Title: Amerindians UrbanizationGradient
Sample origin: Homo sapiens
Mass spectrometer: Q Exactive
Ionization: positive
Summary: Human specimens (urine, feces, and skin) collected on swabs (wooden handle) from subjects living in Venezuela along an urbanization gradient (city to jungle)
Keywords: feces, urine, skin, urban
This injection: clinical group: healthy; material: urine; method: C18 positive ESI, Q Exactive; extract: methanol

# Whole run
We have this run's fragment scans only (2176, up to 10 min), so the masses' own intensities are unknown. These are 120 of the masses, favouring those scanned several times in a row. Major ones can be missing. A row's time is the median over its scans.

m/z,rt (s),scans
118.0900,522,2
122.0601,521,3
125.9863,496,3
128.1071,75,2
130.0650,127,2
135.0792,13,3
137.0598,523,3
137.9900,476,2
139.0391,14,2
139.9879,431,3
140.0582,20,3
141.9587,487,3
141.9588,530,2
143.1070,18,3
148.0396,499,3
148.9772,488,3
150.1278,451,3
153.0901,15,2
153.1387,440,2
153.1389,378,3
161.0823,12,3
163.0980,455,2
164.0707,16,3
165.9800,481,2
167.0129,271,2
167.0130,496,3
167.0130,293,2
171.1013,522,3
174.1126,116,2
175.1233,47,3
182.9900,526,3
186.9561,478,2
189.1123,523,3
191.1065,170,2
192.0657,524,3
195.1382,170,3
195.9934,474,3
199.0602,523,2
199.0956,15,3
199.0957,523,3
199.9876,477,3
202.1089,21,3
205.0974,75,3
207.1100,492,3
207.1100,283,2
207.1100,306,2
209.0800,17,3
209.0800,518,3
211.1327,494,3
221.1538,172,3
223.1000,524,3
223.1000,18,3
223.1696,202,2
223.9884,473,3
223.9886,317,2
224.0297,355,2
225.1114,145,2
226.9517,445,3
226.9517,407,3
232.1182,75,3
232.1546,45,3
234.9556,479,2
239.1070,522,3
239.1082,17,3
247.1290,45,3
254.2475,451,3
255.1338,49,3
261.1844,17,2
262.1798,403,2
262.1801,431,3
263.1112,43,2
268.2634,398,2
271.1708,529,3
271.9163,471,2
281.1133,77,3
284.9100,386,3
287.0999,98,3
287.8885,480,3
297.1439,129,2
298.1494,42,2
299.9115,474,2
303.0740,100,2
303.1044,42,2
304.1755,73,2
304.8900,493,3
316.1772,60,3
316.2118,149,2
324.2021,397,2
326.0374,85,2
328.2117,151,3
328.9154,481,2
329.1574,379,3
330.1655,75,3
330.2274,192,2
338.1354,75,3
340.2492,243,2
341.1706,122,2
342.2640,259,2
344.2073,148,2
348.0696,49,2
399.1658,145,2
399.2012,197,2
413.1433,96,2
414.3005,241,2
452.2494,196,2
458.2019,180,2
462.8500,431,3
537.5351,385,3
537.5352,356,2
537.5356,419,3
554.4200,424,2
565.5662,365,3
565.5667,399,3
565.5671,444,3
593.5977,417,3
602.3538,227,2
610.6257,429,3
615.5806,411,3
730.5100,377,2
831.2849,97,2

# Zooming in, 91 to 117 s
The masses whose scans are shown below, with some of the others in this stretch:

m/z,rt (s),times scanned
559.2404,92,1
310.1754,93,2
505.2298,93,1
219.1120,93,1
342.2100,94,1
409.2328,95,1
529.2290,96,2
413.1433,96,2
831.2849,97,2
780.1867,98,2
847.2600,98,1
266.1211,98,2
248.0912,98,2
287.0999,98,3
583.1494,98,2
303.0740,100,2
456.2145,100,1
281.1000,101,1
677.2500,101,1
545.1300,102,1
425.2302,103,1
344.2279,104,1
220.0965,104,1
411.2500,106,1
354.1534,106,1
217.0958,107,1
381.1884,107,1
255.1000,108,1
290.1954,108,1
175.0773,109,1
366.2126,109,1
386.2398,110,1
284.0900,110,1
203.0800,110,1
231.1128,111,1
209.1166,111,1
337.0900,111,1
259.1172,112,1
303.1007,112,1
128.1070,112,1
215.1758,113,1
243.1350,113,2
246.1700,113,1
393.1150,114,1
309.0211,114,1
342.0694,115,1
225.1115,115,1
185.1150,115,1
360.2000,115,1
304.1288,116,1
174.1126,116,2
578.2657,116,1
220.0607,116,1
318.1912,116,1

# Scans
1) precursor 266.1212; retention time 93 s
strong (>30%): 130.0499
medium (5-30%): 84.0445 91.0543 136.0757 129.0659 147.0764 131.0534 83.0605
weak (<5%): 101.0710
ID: [M+H]+ of C13H16N2O4, probably Phenylacetylglutamine, NC(=O)CCC(NC(=O)Cc1ccccc1)C(=O)O. Likely class: Carboxylic acids and derivatives. The selected precursor is its M+1 isotope peak.

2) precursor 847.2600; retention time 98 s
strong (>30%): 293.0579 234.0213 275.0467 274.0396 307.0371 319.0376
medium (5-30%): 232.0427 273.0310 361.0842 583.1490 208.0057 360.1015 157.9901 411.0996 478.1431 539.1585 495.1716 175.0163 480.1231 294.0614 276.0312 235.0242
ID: [2M+Na]+ of C15H20N6O8; best candidate, uncertain: N6-Threonylcarbamoyladenosine, CC(O)C(NC(=O)Nc1ncnc2c1ncn2C1OC(CO)C(O)C1O)C(=O)O. Likely class: Purine nucleosides. Another ion of the same compound would help confirm this.

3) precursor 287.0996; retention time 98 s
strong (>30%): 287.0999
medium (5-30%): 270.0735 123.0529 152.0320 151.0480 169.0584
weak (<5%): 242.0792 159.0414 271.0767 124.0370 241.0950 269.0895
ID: Neutral formula C13H16N2O4 ([M+Na]+); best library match Phenylacetylglutamine, SMILES NC(=O)CCC(NC(=O)Cc1ccccc1)C(=O)O. Compound class: Organic acids and derivatives > Carboxylic acids and derivatives.
Peak formulas, by exact mass:
- 123.0529 C4H8N2NaO+
- 151.0480 C5H8N2NaO2+
- 152.0320 C5H7NNaO3+
- 169.0584 C5H10N2NaO3+
- 270.0735 C13H13NNaO4+
- 287.0999 precursor

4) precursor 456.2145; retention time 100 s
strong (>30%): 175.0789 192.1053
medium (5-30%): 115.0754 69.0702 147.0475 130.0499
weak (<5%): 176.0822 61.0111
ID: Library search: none. No formula scored well. Low-mass fragments fit 130.0499 C5H8NO3+, 115.0754 C6H11O2+, 69.0702 C5H9+.

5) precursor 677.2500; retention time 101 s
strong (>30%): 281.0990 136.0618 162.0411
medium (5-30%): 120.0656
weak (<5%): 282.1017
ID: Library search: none. No formula scored well. Low-mass fragments fit 162.0411 C6H4N5O+, 136.0618 C5H6N5+, 120.0656 C4H10NO3+. Possible markers: 136.0618 (protonated adenine).

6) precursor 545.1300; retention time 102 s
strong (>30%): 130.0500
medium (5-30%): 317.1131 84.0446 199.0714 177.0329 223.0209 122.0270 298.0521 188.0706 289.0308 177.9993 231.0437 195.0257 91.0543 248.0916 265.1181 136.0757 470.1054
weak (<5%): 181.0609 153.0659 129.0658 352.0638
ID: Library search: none. No formula scored well. Low-mass fragments fit 130.0500 C5H8NO3+, 91.0543 C7H7+, 84.0446 C4H6NO+. Possible markers: 84.0446 (glutamate or glutamine fragment).

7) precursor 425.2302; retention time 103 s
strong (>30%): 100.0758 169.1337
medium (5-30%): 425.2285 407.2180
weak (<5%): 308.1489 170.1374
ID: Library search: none. Formula candidates: C21H33N2O7+, score 0.25; C22H29N6O3+, score 0.17. Low-mass fragments fit 169.1337 C9H17N2O+, 100.0758 C5H10NO+.

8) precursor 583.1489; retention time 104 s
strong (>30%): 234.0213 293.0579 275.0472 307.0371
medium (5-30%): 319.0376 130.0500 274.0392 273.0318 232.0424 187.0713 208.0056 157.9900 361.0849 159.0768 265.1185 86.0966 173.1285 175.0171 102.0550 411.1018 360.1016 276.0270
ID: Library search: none. No formula scored well. Low-mass fragments fit 159.0768 C6H11N2O3+, 130.0500 C5H8NO3+, 102.0550 C4H8NO2+, 86.0966 C5H12N+.

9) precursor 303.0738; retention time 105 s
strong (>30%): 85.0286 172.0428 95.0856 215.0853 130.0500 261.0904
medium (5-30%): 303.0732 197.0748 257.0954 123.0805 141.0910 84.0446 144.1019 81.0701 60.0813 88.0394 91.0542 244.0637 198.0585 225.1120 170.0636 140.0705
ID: Appears at about the same time as scan 3, and the two masses fit one molecule, C13H16N2O4, as [M+Na]+ there and [M+K]+ here. [M+K]+ of C13H16N2O4; best candidate, uncertain: Phenylacetylglutamine, NC(=O)CCC(NC(=O)Cc1ccccc1)C(=O)O. Another ion of the same compound would help confirm this.
Peak formulas, by exact mass:
- 60.0813 C3H10N+
- 81.0701 C6H9+
- 84.0446 C4H6NO+
- 85.0286 C4H5O2+
- 88.0394 C3H6NO2+
- 91.0542 C7H7+
- 95.0856 C7H11+
- 123.0805 C8H11O+
- 130.0500 C5H8NO3+
- 140.0705 C7H10NO2+
- 141.0910 C8H13O2+
- 144.1019 C7H14NO2+
- 303.0732 precursor

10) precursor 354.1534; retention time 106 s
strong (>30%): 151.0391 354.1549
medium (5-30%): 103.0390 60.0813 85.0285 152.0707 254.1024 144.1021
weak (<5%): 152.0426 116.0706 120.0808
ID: Likely formula C17H23NO7 ([M+H]+, ion C17H24NO7+).
Ranked candidates for C17H23NO7 [M+H]+:
- COc1cc(C(=O)CC(=O)OC(CC(=O)[O-])C[N+](C)(C)C)ccc1O (in silico), p=19%
- other, p=81%
Peak formulas, by exact mass:
- 60.0813 C3H10N+
- 85.0285 C4H5O2+
- 103.0390 C4H7O3+
- 144.1021 C7H14NO2+
- 151.0391 C8H7O3+
- 152.0707 C8H10NO2+
- 254.1024 C12H16NO5+
- 354.1549 precursor

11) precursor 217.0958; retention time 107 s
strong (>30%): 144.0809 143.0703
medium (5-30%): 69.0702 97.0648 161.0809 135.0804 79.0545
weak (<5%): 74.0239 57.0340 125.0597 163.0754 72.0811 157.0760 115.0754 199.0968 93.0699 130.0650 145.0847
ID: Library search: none. No formula scored well. Low-mass fragments fit 144.0809 C10H10N+, 143.0703 C7H11O3+, 97.0648 C6H9O+, 79.0545 C6H7+, 69.0702 C5H9+.

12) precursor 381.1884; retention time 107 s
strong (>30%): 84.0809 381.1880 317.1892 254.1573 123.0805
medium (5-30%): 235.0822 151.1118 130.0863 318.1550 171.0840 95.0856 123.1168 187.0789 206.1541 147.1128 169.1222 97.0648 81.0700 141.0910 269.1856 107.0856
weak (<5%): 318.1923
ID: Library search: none. Formula candidates: C16H33N2O4S2+, score 0.22. Low-mass fragments fit 151.1118 C10H15O+, 147.1128 C6H15N2O2+, 141.0910 C8H13O2+, 130.0863 C6H12NO2+, 123.1168 C9H15+, 123.0805 C8H11O+, 107.0856 C8H11+, 97.0648 C6H9O+, 95.0856 C7H11+, 84.0809 C5H10N+, 81.0700 C6H9+. Possible markers: 84.0809 (lysine or pipecolate immonium).

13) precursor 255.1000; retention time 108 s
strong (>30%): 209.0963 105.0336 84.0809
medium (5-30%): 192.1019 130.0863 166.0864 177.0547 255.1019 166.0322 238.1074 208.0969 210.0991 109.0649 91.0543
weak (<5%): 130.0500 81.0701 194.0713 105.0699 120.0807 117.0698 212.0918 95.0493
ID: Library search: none. No formula scored well. Low-mass fragments fit 130.0863 C6H12NO2+, 109.0649 C7H9O+, 91.0543 C7H7+, 84.0809 C5H10N+. Possible markers: 84.0809 (lysine or pipecolate immonium).

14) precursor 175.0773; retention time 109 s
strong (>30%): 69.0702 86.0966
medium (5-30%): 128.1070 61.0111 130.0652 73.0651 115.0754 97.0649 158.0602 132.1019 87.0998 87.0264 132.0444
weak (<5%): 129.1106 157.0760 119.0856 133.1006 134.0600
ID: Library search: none. No formula scored well. Low-mass fragments fit 128.1070 C7H14NO+, 115.0754 C6H11O2+, 97.0649 C6H9O+, 73.0651 C4H9O+, 69.0702 C5H9+.

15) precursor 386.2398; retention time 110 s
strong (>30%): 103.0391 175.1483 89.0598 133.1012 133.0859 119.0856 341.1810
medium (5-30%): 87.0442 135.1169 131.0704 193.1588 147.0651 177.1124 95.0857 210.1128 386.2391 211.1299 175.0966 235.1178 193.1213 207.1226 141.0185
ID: Probably not a sample metabolite as such: magnesium adduct ion, MgC18H36NO6+.

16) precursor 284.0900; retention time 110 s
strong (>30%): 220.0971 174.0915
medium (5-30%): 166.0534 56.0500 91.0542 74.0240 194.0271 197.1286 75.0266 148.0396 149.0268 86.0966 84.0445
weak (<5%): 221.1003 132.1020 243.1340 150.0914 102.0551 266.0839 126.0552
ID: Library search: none. No formula scored well. Low-mass fragments fit 91.0542 C7H7+, 86.0966 C5H12N+, 84.0445 C4H6NO+, 74.0240 C2H4NO2+, 56.0500 C3H6N+. Possible markers: 91.0542 (benzyl or tropylium).

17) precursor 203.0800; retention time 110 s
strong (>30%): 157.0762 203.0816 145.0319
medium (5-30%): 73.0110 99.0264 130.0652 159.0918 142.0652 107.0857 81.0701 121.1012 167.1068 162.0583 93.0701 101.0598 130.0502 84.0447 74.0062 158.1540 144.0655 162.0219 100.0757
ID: Likely formula C11H10N2O2 ([M+H]+, ion C11H11N2O2+).
Peak formulas, by exact mass:
- 84.0447 C4H6NO+
- 93.0701 C7H9+
- 107.0857 C8H11+
- 130.0652 C9H8N+
- 142.0652 C10H8N+
- 157.0762 C10H9N2+
- 159.0918 C10H11N2+
- 203.0816 precursor

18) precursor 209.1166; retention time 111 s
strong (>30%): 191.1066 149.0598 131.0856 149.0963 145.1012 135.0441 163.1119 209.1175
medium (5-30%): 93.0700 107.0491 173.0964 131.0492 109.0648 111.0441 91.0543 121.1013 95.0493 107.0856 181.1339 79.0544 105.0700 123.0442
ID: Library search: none. No formula scored well. Mass differences fit H2O to 191.1066, CH2O2 to 163.1119, C2H4O2 to 149.0963, CH2O2 + H2O to 145.1012. Low-mass fragments fit 163.1119 C11H15O+, 149.0963 C10H13O+, 145.1012 C11H13+, 131.0856 C10H11+, 123.0442 C7H7O2+, 121.1013 C9H13+, 111.0441 C6H7O2+, 109.0648 C7H9O+, 107.0856 C8H11+, 105.0700 C8H9+, 95.0493 C6H7O+, 93.0700 C7H9+, 91.0543 C7H7+, 79.0544 C6H7+. Possible markers: 91.0543 (benzyl or tropylium).

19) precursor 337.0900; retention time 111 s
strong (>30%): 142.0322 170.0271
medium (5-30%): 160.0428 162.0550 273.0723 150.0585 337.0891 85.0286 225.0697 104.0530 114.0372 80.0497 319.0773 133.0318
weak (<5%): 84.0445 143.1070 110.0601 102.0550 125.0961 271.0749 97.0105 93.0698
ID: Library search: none. No formula scored well. Low-mass fragments fit 85.0286 C4H5O2+, 80.0497 C5H6N+.

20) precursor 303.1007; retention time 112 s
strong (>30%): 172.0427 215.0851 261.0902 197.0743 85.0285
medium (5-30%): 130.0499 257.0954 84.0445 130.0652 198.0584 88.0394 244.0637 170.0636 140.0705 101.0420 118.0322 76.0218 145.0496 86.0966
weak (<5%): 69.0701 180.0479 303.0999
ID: Likely formula C12H18N2O5S ([M+H]+, ion C12H19N2O5S+). Likely class: Carboxylic acids and derivatives.
Peak formulas, by exact mass:
- 69.0701 C5H9+
- 76.0218 C2H6NS+
- 84.0445 C4H6NO+
- 85.0285 C4H5O2+
- 86.0966 C5H12N+
- 88.0394 C3H6NO2+
- 101.0420 C5H9S+
- 118.0322 C4H8NOS+
- 130.0499 C5H8NO3+
- 130.0652 C9H8N+
- 140.0705 C7H10NO2+
- 145.0496 C6H9O4+
- 170.0636 C8H12NOS+
- 172.0427 C7H10NO2S+
- 180.0479 C9H10NOS+
- 197.0743 C9H13N2OS+
- 198.0584 C9H12NO2S+
- 215.0851 C9H15N2O2S+
- 244.0637 C10H14NO4S+
- 257.0954 C11H17N2O3S+
- 261.0902 C10H17N2O4S+
- 303.0999 precursor

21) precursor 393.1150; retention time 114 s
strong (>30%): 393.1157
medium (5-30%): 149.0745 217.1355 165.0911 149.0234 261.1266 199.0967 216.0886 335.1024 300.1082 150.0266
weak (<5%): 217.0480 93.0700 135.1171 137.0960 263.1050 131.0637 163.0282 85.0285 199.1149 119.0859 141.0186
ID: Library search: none. Formula candidates: C18H22ClN4O2S+, score 0.17. Low-mass fragments fit 141.0186 C6H5O4+, 135.1171 C10H15+, 119.0859 C9H11+, 93.0700 C7H9+, 85.0285 C4H5O2+.

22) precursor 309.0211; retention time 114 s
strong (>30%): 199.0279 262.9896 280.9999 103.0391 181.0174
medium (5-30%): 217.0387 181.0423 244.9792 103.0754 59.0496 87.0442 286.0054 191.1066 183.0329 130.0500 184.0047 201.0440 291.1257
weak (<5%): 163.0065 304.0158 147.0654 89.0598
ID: Probably not a sample metabolite as such: calcium adduct ion, CaC11H13N2O4S+.

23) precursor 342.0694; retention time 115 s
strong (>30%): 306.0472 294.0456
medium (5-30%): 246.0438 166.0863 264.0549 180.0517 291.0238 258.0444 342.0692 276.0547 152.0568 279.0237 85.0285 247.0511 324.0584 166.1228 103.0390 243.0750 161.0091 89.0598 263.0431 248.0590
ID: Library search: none. No formula scored well. Mass differences fit H2O to 324.0584. Low-mass fragments fit 103.0390 C4H7O3+, 89.0598 C4H9O2+, 85.0285 C4H5O2+.

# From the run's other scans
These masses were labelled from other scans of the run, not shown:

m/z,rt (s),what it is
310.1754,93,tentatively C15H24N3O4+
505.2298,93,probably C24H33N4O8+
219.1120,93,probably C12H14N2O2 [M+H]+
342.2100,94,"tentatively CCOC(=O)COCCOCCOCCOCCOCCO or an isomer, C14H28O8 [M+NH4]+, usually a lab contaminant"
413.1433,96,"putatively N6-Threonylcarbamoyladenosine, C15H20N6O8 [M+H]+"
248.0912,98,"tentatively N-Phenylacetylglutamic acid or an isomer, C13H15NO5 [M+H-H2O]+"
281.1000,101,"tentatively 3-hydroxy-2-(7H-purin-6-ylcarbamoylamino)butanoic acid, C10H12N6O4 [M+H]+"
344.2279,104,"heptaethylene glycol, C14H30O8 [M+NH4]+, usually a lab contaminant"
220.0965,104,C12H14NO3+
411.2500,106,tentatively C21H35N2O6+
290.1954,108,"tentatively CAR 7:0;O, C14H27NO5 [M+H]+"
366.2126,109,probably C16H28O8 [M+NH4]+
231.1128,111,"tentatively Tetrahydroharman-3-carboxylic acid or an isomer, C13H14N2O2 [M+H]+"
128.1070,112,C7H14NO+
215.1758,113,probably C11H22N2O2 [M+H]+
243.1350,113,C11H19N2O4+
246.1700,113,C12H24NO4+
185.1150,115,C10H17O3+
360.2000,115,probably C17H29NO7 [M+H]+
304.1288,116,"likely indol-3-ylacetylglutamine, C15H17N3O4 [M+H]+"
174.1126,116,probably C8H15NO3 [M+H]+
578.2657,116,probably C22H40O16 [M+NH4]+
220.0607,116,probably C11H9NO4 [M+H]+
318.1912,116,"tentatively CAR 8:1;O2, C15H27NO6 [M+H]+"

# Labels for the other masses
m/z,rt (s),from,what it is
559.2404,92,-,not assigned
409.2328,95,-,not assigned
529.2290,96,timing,probably [2M+H]+ of the molecule that gives 287.0999 (putatively Phenylacetylglutamine)
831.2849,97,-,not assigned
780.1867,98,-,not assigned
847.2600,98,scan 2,"tentatively N6-Threonylcarbamoyladenosine, C15H20N6O8 [2M+Na]+"
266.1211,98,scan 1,perhaps an isotope peak of C13H17N2O4+
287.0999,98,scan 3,"putatively Phenylacetylglutamine, C13H16N2O4 [M+Na]+"
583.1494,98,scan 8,not assigned
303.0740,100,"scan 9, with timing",probably [M+K]+ of the molecule that gives 287.0999 (putatively Phenylacetylglutamine)
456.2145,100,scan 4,not assigned
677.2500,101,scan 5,not assigned
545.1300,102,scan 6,not assigned
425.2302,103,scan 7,not assigned
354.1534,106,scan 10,probably C17H23NO7 [M+H]+
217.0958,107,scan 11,not assigned
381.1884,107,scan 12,not assigned
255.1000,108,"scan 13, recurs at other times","not assigned (perhaps background, or a peak's tail)"
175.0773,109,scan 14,not assigned
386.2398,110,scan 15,probably a magnesium adduct ion
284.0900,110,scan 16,not assigned
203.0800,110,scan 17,probably C11H10N2O2 [M+H]+
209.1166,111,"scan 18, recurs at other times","not assigned (perhaps background, or a peak's tail)"
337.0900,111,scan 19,not assigned
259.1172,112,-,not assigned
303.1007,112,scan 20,probably C12H18N2O5S [M+H]+
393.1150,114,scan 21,not assigned
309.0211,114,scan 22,probably a calcium adduct ion
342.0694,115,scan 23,not assigned
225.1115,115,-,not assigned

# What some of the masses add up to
- At 98 s, 3 masses probably come from one molecule, putatively Phenylacetylglutamine (C13H16N2O4): 287.0999 [M+Na]+, 303.0740 [M+K]+ and 529.2290 [2M+H]+.